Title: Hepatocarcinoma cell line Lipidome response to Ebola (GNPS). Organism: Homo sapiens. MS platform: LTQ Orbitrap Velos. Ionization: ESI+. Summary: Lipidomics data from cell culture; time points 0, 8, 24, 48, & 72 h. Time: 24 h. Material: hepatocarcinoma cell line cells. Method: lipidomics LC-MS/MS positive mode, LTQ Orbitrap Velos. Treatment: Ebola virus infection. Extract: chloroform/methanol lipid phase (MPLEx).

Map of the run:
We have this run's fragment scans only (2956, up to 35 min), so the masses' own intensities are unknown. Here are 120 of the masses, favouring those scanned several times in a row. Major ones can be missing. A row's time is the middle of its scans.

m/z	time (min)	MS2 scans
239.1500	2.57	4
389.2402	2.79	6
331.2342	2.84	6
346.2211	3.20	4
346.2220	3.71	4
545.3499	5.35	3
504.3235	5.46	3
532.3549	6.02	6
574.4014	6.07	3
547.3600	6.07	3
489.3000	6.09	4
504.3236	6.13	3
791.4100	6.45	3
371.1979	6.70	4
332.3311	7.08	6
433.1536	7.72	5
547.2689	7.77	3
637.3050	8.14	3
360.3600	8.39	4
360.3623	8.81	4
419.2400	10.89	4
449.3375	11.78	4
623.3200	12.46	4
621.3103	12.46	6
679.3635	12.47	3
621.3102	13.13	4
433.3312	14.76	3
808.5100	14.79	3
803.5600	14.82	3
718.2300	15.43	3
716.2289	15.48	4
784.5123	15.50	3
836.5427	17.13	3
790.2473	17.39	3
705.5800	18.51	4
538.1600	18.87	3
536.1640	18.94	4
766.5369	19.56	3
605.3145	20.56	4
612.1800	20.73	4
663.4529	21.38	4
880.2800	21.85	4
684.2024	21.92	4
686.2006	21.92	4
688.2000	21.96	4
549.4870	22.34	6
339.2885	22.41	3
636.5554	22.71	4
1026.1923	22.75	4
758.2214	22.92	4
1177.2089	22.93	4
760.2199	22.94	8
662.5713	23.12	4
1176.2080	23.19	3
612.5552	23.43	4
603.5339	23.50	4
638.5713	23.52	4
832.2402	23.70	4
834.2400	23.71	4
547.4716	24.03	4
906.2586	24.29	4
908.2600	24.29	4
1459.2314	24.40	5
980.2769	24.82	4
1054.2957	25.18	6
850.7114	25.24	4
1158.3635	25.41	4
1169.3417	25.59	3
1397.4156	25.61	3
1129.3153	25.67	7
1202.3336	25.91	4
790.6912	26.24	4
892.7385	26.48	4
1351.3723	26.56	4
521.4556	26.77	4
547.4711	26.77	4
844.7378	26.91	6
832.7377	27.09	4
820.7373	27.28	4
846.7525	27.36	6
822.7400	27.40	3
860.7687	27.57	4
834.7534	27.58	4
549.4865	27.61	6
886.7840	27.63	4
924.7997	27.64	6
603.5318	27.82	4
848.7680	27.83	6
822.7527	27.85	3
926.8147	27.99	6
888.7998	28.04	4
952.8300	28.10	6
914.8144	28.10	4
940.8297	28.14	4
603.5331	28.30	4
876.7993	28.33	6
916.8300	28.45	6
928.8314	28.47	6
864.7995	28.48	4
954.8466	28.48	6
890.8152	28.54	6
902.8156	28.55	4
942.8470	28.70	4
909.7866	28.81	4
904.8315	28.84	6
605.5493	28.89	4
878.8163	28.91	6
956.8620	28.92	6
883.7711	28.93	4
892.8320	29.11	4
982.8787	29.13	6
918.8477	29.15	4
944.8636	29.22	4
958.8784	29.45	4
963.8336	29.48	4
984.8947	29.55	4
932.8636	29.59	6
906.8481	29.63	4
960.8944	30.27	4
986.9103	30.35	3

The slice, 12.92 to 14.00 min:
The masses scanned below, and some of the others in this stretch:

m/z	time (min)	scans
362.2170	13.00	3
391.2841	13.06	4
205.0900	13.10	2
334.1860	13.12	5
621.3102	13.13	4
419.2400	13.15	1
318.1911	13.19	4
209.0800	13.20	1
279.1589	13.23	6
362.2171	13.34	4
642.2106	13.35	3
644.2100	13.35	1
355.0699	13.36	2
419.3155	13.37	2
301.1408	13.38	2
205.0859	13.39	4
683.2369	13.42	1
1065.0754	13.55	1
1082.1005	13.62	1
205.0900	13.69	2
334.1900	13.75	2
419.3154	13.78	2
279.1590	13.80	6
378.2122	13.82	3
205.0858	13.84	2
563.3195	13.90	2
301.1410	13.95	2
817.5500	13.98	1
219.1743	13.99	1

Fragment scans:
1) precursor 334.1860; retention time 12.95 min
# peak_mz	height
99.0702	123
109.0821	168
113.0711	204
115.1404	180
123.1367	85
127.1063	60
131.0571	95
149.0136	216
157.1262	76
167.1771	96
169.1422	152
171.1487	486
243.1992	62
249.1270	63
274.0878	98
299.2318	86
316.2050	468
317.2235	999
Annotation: Composition C15H28NO7+; not identified further. This scan alone may not settle the call. Some main peaks are unassigned, so the spectrum may be mixed.

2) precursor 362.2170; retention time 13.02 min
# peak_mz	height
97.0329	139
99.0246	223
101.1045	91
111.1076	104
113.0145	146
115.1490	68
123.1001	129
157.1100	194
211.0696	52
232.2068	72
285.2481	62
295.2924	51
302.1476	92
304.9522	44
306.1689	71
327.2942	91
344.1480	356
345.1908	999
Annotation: Ion C17H32NO7+, likely [M+NH4]+ of C17H28O7; structure open. This scan alone may not settle the call. Estimated probability 0.75.
Peak formulas, by exact mass:
115.1490 C8H19+
232.2068 C16H26N+
345.1908 C17H29O7+ (loss of NH3)

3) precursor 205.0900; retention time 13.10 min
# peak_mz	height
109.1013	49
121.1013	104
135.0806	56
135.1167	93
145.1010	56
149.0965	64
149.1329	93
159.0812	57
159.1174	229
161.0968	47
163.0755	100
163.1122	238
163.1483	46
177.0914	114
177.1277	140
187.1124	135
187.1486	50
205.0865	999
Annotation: Fragments with one fitting formula: 145.1010 C11H13+, 109.1013 C8H13+.

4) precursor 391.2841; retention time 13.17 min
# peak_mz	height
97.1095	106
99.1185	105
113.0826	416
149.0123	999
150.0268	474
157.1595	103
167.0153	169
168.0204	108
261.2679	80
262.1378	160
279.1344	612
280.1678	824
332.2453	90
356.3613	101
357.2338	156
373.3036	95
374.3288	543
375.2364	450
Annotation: Tentative composition C24H39O4+. This scan alone may not settle the call. Some main peaks are unassigned, so the spectrum may be mixed.

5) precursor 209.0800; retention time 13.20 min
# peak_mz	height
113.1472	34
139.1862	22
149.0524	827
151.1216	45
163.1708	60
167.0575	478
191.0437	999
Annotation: Reads as siloxane background ion. Estimated probability 0.95.

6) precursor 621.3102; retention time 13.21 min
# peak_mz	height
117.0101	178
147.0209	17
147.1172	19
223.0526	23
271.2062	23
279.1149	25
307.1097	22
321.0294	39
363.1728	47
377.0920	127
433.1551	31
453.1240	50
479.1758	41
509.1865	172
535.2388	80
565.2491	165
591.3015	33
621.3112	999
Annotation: Ion C33H51O7P2+, likely [M+H]+ of C33H50O7P2; structure open. This scan alone may not settle the call. Estimated probability 0.71.
Possible structures for C33H50O7P2 [M+H]+ (probability):
CC(C)(C)c1ccc(OP2OCC3(CO2)COP(=O)(Oc2ccc(C(C)(C)C)cc2C(C)(C)C)OC3)c(C(C)(C)C)c1 (26%)
CC(C)(C)c1ccc(OP2(=O)OCC3(CO2)COP(=O)(c2ccc(C(C)(C)C)cc2C(C)(C)C)OC3)c(C(C)(C)C)c1 (in silico) (3%)
not listed (71%)
Peak formulas, by exact mass:
147.0209 C5H8O3P+
147.1172 C11H15+
223.0526 C11H12O3P+
271.2062 C19H27O+
279.1149 C15H20O3P+
307.1097 C16H20O4P+
321.0294 C11H15O7P2+
363.1728 C20H28O4P+
377.0920 C15H23O7P2+
433.1551 C19H31O7P2+ (loss of C14H20)
453.1240 C21H27O7P2+ (loss of C12H24)
479.1758 C24H33O6P2+ (loss of C9H18O)
509.1865 C25H35O7P2+ (loss of C8H16)
535.2388 C28H41O6P2+ (loss of C5H10O)
565.2491 C29H43O7P2+ (loss of C4H8)
591.3015 C32H49O6P2+ (loss of CH2O)
621.3112 precursor

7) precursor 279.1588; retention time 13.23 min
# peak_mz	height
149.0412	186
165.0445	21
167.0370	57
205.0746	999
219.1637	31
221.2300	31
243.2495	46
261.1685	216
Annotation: Composition C16H23O4+; not identified further. This scan alone may not settle the call. Some main peaks are unassigned, so the spectrum may be mixed.

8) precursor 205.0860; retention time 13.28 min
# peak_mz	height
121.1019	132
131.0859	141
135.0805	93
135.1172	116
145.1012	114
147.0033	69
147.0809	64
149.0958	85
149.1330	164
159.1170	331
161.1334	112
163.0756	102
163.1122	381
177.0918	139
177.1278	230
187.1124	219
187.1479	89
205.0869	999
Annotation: Tentative composition C12H13O3+. This scan alone may not settle the call.

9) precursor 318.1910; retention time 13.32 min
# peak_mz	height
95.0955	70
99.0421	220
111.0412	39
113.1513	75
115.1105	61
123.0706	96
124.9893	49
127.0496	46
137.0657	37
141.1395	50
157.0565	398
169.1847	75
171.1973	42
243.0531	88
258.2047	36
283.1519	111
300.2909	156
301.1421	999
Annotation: Composition C15H28NO6+; not identified further. This scan alone may not settle the call. Some main peaks are unassigned, so the spectrum may be mixed.

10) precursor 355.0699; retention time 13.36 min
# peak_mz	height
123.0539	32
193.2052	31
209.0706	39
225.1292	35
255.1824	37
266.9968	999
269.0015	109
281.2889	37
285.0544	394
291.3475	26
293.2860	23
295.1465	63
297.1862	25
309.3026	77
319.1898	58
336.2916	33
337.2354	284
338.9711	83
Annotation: Reads as siloxane background ion. This scan alone may not settle the call. Estimated probability 0.93.

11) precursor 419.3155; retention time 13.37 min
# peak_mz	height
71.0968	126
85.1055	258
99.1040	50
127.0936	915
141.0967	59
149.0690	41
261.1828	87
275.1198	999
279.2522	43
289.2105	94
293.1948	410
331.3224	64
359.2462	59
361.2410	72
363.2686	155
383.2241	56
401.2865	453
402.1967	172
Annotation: Composition C26H43O4+; not identified further. This scan alone may not settle the call. Some main peaks are unassigned, so the spectrum may be mixed.

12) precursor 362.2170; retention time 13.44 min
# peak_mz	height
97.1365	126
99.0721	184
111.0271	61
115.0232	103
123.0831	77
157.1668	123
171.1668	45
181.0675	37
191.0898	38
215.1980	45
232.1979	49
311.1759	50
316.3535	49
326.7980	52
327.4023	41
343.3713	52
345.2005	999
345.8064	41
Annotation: Composition C17H32NO7+; not identified further. This scan alone may not settle the call. Some main peaks are unassigned, so the spectrum may be mixed.

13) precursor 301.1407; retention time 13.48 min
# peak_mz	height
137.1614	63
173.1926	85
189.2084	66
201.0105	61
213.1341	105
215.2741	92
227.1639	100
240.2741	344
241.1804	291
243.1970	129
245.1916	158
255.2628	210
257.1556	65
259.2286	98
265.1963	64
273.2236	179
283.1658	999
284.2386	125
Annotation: Tentative composition C16H22NaO4+. This scan alone may not settle the call. Some main peaks are unassigned, so the spectrum may be mixed.

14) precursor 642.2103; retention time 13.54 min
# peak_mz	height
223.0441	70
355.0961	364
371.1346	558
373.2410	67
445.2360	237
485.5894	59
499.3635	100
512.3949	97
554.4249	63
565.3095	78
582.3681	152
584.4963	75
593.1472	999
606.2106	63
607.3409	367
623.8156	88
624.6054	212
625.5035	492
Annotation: Reads as siloxane background ion. This scan alone may not settle the call. Estimated probability 0.93.

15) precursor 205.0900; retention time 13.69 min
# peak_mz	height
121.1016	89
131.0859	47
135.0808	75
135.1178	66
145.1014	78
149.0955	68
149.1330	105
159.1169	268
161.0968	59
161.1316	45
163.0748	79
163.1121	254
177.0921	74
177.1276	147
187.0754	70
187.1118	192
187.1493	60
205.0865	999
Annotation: Unassigned.

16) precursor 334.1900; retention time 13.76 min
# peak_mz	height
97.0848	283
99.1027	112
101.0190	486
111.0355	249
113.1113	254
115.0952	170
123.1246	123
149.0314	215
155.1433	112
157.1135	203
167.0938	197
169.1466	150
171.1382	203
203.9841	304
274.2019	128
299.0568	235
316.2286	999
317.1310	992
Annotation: Fragments with one fitting formula: 171.1382 C10H19O2+, 155.1433 C10H19O+.

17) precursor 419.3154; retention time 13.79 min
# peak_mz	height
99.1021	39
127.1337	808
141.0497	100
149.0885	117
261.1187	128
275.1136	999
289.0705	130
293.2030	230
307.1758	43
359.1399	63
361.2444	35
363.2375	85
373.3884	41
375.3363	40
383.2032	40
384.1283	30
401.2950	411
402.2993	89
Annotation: Composition C26H43O4+; not identified further. This scan alone may not settle the call. Some main peaks are unassigned, so the spectrum may be mixed.

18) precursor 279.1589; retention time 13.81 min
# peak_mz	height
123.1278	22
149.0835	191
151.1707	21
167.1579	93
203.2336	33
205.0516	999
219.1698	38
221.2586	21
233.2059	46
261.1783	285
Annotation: Composition C16H23O4+; not identified further. This scan alone may not settle the call. Some main peaks are unassigned, so the spectrum may be mixed.

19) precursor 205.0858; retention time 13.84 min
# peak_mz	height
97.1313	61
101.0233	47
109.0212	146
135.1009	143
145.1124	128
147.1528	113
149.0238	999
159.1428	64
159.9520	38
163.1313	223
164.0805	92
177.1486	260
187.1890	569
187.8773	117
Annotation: Tentative composition C12H13O3+. Some main peaks are unassigned, so the spectrum may be mixed.

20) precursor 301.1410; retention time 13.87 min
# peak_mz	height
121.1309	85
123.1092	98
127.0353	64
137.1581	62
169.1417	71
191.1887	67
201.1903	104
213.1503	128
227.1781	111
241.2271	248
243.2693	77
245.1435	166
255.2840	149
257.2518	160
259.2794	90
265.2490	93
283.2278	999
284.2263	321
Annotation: Tentative composition C16H22NaO4+. This scan alone may not settle the call. Some main peaks are unassigned, so the spectrum may be mixed.

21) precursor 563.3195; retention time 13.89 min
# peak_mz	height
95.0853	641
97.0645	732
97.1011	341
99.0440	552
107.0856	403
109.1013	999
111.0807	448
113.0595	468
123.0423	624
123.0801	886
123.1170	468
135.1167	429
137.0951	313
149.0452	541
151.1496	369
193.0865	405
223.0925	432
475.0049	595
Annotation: Fragments with one fitting formula: 135.1167 C10H15+, 123.1170 C9H15+, 113.0595 C6H9O2+, 111.0807 C7H11O+, 109.1013 C8H13+, 107.0856 C8H11+, 99.0440 C5H7O2+, 97.1011 C7H13+, 95.0853 C7H11+.

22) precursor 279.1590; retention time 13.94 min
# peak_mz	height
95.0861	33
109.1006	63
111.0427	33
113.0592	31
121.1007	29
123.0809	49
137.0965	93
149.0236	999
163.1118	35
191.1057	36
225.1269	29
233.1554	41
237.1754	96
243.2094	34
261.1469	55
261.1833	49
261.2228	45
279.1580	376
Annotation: Ion C16H23O4+, likely [M+H]+ of C16H22O4; structure open. Estimated probability 0.94.
Peak formulas, by exact mass:
109.1006 C8H13+ (loss of C8H10O4)
123.0809 C8H11O+ (loss of C8H12O3)
137.0965 C9H13O+ (loss of C7H10O3)
149.0236 C8H5O3+ (loss of C8H18O)
279.1580 precursor

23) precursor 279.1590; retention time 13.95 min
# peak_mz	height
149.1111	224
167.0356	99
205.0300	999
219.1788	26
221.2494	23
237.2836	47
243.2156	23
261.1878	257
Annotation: Composition C16H23O4+; not identified further. This scan alone may not settle the call. Some main peaks are unassigned, so the spectrum may be mixed.

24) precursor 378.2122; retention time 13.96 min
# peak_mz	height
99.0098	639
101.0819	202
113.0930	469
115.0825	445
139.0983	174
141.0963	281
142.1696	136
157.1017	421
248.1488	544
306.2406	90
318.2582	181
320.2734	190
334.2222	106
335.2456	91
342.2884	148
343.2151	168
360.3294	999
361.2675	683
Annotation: Mass differences fit CO2 to 334.2222. Fragments with one fitting formula: 157.1017 C12H13+, 101.0819 C3H9N4+.

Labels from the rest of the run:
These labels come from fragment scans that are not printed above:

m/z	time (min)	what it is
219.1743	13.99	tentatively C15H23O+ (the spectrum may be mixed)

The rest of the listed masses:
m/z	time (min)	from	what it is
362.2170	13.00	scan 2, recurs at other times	probably C17H28O7 [M+NH4]+ (perhaps background, or a peak's tail)
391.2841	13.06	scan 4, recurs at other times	tentatively C24H39O4+ (the spectrum may be mixed) (perhaps background, or a peak's tail)
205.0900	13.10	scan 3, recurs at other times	unlabelled (perhaps background, or a peak's tail)
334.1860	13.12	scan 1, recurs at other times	probably C15H28NO7+ (the spectrum may be mixed) (perhaps background, or a peak's tail)
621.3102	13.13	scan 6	probably C33H50O7P2 [M+H]+
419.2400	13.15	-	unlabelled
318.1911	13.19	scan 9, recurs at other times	probably C15H28NO6+ (the spectrum may be mixed) (perhaps background, or a peak's tail)
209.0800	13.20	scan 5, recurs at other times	probably a siloxane background ion (perhaps background, or a peak's tail)
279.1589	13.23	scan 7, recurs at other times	probably C16H23O4+ (the spectrum may be mixed) (perhaps background, or a peak's tail)
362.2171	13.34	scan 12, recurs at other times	probably C17H32NO7+ (the spectrum may be mixed) (perhaps background, or a peak's tail)
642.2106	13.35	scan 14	probably a siloxane background ion
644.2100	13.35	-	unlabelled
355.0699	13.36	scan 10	probably a siloxane background ion
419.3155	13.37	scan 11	probably C26H43O4+ (the spectrum may be mixed)
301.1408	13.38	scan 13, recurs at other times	tentatively C16H22NaO4+ (the spectrum may be mixed) (perhaps background, or a peak's tail)
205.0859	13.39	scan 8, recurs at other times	tentatively C12H13O3+ (perhaps background, or a peak's tail)
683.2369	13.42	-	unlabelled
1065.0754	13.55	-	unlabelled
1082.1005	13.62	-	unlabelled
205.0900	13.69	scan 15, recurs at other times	unlabelled (perhaps background, or a peak's tail)
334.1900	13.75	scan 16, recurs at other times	unlabelled (perhaps background, or a peak's tail)
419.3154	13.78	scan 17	probably C26H43O4+ (the spectrum may be mixed)
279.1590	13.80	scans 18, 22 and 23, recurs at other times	probably C16H22O4 [M+H]+ (perhaps background, or a peak's tail)
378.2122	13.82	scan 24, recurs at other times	unlabelled (perhaps background, or a peak's tail)
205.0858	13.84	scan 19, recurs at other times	tentatively C12H13O3+ (the spectrum may be mixed) (perhaps background, or a peak's tail)
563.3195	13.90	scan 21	unlabelled
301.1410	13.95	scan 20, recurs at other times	tentatively C16H22NaO4+ (the spectrum may be mixed) (perhaps background, or a peak's tail)
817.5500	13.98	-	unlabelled